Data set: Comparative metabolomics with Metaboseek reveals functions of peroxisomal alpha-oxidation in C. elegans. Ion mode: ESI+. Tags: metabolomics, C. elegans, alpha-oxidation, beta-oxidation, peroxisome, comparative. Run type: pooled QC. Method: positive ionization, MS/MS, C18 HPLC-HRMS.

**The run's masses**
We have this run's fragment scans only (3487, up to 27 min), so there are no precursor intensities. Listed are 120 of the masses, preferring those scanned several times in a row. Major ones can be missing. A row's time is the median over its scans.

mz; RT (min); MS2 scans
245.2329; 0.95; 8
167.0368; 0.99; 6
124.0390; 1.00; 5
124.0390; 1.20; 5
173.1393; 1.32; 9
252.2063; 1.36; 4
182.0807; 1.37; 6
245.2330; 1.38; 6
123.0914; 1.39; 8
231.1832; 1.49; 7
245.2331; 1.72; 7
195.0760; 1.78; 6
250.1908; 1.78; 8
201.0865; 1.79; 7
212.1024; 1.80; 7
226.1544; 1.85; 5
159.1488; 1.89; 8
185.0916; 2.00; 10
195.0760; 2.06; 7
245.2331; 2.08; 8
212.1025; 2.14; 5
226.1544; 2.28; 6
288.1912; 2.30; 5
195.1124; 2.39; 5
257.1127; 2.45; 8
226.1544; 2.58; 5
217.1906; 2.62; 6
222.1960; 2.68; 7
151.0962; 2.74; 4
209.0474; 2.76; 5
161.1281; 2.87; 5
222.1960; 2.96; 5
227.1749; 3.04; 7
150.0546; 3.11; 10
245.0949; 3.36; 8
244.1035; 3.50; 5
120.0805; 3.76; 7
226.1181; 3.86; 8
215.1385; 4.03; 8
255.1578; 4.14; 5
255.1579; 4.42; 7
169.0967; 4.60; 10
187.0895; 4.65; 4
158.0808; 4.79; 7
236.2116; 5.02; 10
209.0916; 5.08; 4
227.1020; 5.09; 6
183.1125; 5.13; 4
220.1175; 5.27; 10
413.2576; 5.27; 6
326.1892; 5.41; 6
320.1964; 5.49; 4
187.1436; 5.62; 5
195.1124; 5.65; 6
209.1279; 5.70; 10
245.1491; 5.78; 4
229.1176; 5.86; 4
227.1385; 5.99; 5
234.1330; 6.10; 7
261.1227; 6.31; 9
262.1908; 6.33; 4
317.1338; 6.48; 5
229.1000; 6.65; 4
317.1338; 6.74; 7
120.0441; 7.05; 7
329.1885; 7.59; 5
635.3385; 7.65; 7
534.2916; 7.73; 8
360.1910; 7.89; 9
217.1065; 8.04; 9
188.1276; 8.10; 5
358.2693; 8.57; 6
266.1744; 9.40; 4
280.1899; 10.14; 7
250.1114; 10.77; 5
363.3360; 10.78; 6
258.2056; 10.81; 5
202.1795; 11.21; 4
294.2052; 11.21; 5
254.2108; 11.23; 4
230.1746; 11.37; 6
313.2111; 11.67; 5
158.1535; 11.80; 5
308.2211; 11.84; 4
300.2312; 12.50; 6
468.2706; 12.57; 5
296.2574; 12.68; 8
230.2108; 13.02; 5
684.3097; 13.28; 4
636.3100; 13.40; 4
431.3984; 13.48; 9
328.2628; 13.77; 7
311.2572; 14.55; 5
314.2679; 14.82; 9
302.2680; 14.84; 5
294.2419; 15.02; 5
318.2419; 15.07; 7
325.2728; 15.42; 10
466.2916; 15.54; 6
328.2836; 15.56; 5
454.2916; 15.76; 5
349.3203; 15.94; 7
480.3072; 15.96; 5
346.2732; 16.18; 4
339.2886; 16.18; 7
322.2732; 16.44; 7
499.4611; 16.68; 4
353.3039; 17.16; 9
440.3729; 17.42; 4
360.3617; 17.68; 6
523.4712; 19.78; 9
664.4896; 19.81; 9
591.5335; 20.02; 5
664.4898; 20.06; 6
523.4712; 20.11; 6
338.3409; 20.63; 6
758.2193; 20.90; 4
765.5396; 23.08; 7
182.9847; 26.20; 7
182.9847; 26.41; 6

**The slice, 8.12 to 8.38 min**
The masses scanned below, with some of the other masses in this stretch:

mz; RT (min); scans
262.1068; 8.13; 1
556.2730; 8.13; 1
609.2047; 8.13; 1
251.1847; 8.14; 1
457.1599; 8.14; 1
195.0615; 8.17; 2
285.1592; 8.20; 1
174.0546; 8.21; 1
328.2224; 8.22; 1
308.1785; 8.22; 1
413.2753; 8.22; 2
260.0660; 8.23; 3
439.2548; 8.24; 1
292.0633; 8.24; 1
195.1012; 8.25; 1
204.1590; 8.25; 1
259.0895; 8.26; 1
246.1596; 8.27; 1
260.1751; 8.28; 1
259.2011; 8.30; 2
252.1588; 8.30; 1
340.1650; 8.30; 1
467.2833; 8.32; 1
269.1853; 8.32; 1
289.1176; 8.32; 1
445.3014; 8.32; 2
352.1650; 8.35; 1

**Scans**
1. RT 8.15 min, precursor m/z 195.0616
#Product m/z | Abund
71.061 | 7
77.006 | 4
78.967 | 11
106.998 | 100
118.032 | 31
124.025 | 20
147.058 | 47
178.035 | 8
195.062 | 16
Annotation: The ion is C6H15N2OS2+.

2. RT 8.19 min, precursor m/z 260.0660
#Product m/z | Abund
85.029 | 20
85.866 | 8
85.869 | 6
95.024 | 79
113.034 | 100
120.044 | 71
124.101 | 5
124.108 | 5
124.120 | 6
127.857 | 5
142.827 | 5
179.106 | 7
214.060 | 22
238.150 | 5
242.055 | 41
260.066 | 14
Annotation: Likely formula C12H9N3O4 ([M+H]+, ion C12H10N3O4+).

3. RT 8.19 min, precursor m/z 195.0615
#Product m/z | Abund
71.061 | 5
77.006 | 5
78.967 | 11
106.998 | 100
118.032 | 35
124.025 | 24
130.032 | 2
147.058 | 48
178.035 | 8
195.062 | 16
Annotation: The ion is C6H15N2OS2+.

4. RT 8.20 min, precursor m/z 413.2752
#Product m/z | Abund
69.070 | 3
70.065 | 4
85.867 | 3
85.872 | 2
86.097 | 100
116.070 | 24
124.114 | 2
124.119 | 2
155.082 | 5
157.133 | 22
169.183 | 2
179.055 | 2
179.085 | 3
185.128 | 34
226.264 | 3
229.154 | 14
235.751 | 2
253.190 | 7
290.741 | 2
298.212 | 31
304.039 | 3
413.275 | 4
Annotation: Tentatively CCC(C)C(N)C(=O)NC(CC(C)C)C(=O)NC(C)C(=O)N1CCCC1C(=O)O or a related isomer (C20H36N4O5, [M+H]+).

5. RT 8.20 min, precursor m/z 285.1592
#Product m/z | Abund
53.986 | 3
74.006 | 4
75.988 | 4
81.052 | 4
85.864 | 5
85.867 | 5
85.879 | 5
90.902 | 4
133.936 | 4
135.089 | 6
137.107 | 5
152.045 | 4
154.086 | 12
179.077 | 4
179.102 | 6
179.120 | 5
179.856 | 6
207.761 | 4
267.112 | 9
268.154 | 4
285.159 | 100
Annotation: Likely formula C17H20N2O2 ([M+H]+, ion C17H21N2O2+).

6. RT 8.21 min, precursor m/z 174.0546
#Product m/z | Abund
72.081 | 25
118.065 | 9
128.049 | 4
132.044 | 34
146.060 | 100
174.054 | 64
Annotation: The ion is C10H8NO2+.

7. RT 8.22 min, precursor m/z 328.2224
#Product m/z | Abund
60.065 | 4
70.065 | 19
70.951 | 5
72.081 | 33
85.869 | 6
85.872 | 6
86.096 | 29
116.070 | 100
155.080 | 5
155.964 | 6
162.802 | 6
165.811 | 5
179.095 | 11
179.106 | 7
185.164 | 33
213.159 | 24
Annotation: Likely formula C16H29N3O4 ([M+H]+, ion C16H30N3O4+). Likely class: Carboxylic acids and derivatives.
Candidates for C16H29N3O4 [M+H]+, with the chance of each:
Ile-Val-Pro, CCC(C)C(N)C(=O)NC(C(=O)N1CCCC1C(=O)O)C(C)C 10%
Val-Ile-Pro, CCC(C)C(NC(=O)C(N)C(C)C)C(=O)N1CCCC1C(=O)O 8%
Leu-Val-Pro, CC(C)CC(N)C(=O)NC(C(=O)N1CCCC1C(=O)O)C(C)C 6%
Val-Leu-Pro, CC(C)CC(NC(=O)C(N)C(C)C)C(=O)N1CCCC1C(=O)O 4%
not listed 72%

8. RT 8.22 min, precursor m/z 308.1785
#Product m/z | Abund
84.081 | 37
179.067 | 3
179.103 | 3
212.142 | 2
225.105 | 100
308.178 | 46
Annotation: Low-mass fragments fit 84.081 C5H10N+. Often a marker: 84.081 (lysine or pipecolate immonium); isomers are possible. Tentative formulas, best first: C16H26N3OS+, score 0.31.

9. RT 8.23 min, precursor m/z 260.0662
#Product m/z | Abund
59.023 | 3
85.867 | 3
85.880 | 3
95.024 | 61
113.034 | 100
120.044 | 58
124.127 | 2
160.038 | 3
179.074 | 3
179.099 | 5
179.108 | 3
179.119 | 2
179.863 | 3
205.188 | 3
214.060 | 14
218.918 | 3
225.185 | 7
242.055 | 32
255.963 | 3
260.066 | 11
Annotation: Likely formula C12H9N3O4 ([M+H]+, ion C12H10N3O4+). Likely class: Benzene and substituted derivatives.

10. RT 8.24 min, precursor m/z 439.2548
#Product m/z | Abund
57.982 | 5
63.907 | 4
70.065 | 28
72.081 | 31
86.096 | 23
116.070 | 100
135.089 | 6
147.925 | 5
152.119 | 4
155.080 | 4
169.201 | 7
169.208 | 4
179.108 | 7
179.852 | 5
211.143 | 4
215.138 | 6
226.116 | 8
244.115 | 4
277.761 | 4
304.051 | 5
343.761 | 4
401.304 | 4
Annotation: Likely formula C21H34N4O6 ([M+H]+, ion C21H35N4O6+).

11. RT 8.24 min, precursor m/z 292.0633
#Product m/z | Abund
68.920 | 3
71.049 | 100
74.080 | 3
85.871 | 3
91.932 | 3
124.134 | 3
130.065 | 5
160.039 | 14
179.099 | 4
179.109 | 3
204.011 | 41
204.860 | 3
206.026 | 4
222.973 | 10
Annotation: Likely formula C14H13NO4S ([M+H]+, ion C14H14NO4S+).

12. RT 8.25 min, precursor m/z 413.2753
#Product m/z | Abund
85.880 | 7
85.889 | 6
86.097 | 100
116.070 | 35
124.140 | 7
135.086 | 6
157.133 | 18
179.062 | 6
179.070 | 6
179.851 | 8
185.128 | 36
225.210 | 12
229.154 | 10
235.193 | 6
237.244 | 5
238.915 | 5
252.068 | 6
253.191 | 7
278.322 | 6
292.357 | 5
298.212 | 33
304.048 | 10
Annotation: Tentatively CCC(C)C(N)C(=O)NC(CC(C)C)C(=O)NC(C)C(=O)N1CCCC1C(=O)O or a related isomer (C20H36N4O5, [M+H]+). Likely class: Polypeptides.

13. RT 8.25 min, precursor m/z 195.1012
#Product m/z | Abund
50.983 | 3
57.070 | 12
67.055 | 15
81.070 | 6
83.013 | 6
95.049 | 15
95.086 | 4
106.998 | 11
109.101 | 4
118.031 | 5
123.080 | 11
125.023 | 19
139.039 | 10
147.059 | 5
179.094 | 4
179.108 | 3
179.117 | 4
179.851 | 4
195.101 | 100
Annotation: The ion is C11H15O3+.

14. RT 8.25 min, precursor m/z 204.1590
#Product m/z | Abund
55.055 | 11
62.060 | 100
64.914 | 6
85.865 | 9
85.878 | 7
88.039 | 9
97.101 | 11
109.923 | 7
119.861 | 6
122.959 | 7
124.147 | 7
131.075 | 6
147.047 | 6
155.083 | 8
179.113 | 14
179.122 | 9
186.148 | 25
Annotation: Precursor loses H2O to 186.148. Low-mass fragments fit 97.101 C7H13+, 88.039 C3H6NO2+.

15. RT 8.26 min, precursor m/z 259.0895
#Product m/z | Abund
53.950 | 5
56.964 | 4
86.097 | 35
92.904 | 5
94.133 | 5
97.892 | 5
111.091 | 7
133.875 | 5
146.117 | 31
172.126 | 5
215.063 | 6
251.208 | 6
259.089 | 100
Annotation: Tentative formulas, best first: C8H16N2NaO6+, score 0.15.

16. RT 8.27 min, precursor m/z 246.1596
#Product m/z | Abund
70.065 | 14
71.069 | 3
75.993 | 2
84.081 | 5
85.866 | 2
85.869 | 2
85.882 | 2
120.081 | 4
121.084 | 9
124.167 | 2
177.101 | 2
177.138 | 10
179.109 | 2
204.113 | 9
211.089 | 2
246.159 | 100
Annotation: Precursor loses C3H6 to 204.113. Ion formula probably C14H20N3O+.
Candidates for C14H19N3O [M+H]+, with the chance of each:
Cc1ccc(-c2nn(C)c(C3CCCN3)c2C)o1 11%
not listed 89%

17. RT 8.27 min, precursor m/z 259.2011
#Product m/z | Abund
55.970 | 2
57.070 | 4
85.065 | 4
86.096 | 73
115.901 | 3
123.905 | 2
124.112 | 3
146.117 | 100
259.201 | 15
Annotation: Likely formula C13H26N2O3 ([M+H]+, ion C13H27N2O3+).
Candidates for C13H26N2O3 [M+H]+, with the chance of each:
Leu-leu-ome, COC(=O)C(CC(C)C)NC(=O)C(N)CC(C)C 13%
methyl 2-(3-isopentylureido)-3-methylpentanoate, CCC(C)C(NC(=O)NCCC(C)C)C(=O)OC 8%
not listed 79%

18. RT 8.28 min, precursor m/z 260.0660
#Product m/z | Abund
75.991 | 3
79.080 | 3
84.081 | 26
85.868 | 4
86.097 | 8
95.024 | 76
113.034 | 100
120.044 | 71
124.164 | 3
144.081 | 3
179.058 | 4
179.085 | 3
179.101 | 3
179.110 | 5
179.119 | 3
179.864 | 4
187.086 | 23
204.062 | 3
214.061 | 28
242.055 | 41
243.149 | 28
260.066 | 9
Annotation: Likely formula C12H9N3O4 ([M+H]+, ion C12H10N3O4+).

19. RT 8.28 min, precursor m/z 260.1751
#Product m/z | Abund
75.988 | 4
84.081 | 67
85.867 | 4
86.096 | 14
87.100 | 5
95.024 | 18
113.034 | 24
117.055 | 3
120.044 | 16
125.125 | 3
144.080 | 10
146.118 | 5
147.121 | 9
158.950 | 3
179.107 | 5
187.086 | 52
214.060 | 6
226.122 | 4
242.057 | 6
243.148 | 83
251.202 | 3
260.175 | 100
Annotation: Precursor loses NH3 to 243.148. Tentatively Primaquine, COc1cc(NC(C)CCCN)c2ncccc2c1 or a related isomer (C15H21N3O, [M+H]+). Likely class: Quinolines and derivatives.
Candidates for C15H21N3O [M+H]+, with the chance of each:
Primaquine, COc1cc(NC(C)CCCN)c2ncccc2c1 47%
1-N-(6-methoxyquinolin-8-yl)pentane-1,4-diamine, COc1cc(NCCCC(C)N)c2ncccc2c1 11%
not listed 42%

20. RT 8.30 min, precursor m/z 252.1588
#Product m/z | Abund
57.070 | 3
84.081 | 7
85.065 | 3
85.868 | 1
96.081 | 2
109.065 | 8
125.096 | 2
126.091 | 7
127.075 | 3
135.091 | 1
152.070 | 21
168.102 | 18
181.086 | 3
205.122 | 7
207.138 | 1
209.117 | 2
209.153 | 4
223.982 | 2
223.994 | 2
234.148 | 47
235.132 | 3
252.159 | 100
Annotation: Likely formula C14H21NO3 ([M+H]+, ion C14H22NO3+).

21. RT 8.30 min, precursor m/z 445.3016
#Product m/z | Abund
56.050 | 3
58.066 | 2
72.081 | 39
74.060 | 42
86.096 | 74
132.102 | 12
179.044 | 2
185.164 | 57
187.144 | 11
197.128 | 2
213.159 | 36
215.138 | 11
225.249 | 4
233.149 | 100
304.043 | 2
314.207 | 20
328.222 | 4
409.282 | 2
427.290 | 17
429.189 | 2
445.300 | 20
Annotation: Likely formula C21H40N4O6 ([M+H]+, ion C21H41N4O6+).

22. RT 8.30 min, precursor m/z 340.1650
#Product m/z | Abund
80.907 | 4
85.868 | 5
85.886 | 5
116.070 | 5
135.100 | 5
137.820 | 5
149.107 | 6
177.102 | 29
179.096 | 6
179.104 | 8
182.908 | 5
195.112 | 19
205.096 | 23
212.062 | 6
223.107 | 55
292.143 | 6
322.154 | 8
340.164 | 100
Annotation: Likely formula C19H21N3O3 ([M+H]+, ion C19H22N3O3+).

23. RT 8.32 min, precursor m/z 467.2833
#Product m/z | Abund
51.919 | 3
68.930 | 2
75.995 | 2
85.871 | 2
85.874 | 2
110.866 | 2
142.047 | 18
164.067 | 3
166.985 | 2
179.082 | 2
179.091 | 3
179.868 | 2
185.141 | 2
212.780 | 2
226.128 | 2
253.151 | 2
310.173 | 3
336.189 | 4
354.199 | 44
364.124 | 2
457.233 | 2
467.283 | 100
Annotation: Elutes with scan 21, and the two masses fit one molecule, C21H40N4O6, as [M+H]+ there and [M+Na]+ here. So this ion is probably C21H40N4NaO6+.

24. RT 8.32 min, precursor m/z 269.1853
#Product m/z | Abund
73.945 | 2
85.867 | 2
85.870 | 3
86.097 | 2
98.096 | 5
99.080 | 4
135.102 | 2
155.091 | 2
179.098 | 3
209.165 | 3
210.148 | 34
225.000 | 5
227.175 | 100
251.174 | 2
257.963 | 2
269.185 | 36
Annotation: Likely formula C14H24N2O3 ([M+H]+, ion C14H25N2O3+).

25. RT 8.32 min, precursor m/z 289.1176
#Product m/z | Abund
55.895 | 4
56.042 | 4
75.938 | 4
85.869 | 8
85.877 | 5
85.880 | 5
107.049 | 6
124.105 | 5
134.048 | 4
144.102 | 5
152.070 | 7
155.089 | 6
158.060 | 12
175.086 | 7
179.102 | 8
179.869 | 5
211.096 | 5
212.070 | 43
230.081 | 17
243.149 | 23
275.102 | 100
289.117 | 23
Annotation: Ion formula probably C15H17N2O4+.

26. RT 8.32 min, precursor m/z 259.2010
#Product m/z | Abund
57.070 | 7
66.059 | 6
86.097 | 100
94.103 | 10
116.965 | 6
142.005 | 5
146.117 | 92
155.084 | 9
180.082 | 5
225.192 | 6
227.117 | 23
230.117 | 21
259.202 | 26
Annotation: Likely formula C13H26N2O3 ([M+H]+, ion C13H27N2O3+). This scan alone may not settle the call.
Candidates for C13H26N2O3 [M+H]+, with the chance of each:
Leu-leu-ome, COC(=O)C(CC(C)C)NC(=O)C(N)CC(C)C 10%
methyl 2-(3-isopentylureido)-3-methylpentanoate, CCC(C)C(NC(=O)NCCC(C)C)C(=O)OC 7%
not listed 83%

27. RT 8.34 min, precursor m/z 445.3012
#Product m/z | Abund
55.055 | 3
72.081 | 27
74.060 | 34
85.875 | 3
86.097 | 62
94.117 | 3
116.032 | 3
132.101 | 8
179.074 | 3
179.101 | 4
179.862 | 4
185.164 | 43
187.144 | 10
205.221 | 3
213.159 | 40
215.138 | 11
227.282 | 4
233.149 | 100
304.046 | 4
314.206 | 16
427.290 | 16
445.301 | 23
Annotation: Likely formula C21H40N4O6 ([M+H]+, ion C21H41N4O6+).

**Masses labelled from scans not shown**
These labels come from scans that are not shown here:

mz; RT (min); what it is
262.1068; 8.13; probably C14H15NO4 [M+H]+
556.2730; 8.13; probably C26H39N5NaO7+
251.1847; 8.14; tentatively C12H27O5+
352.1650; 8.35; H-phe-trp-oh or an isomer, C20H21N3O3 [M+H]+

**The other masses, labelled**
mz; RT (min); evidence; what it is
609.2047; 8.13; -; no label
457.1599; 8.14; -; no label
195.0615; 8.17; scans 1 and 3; C6H15N2OS2+
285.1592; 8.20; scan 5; probably C17H20N2O2 [M+H]+
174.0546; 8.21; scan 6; C10H8NO2+
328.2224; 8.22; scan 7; probably C16H29N3O4 [M+H]+
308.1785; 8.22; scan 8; no label
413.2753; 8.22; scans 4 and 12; tentatively CCC(C)C(N)C(=O)NC(CC(C)C)C(=O)NC(C)C(=O)N1CCCC1C(=O)O or an isomer, C20H36N4O5 [M+H]+
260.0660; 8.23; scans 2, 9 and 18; probably C12H9N3O4 [M+H]+
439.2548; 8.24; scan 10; probably C21H34N4O6 [M+H]+
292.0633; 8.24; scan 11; probably C14H13NO4S [M+H]+
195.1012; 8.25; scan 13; C11H15O3+
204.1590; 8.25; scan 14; no label
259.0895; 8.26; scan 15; no label
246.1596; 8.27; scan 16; tentatively C14H20N3O+
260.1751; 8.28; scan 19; tentatively Primaquine or an isomer, C15H21N3O [M+H]+
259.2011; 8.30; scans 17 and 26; probably C13H26N2O3 [M+H]+
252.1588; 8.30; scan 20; probably C14H21NO3 [M+H]+
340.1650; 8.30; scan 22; probably C19H21N3O3 [M+H]+
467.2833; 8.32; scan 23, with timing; probably [M+Na]+ of the molecule that gives 445.3014 (C21H40N4O6)
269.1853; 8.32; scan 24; probably C14H24N2O3 [M+H]+
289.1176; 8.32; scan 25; tentatively C15H17N2O4+
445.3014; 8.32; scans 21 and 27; probably C21H40N4O6 [M+H]+

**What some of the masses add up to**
- At 8.32 min, 2 masses probably come from one molecule, C21H40N4O6: 445.3014 [M+H]+ and 467.2833 [M+Na]+.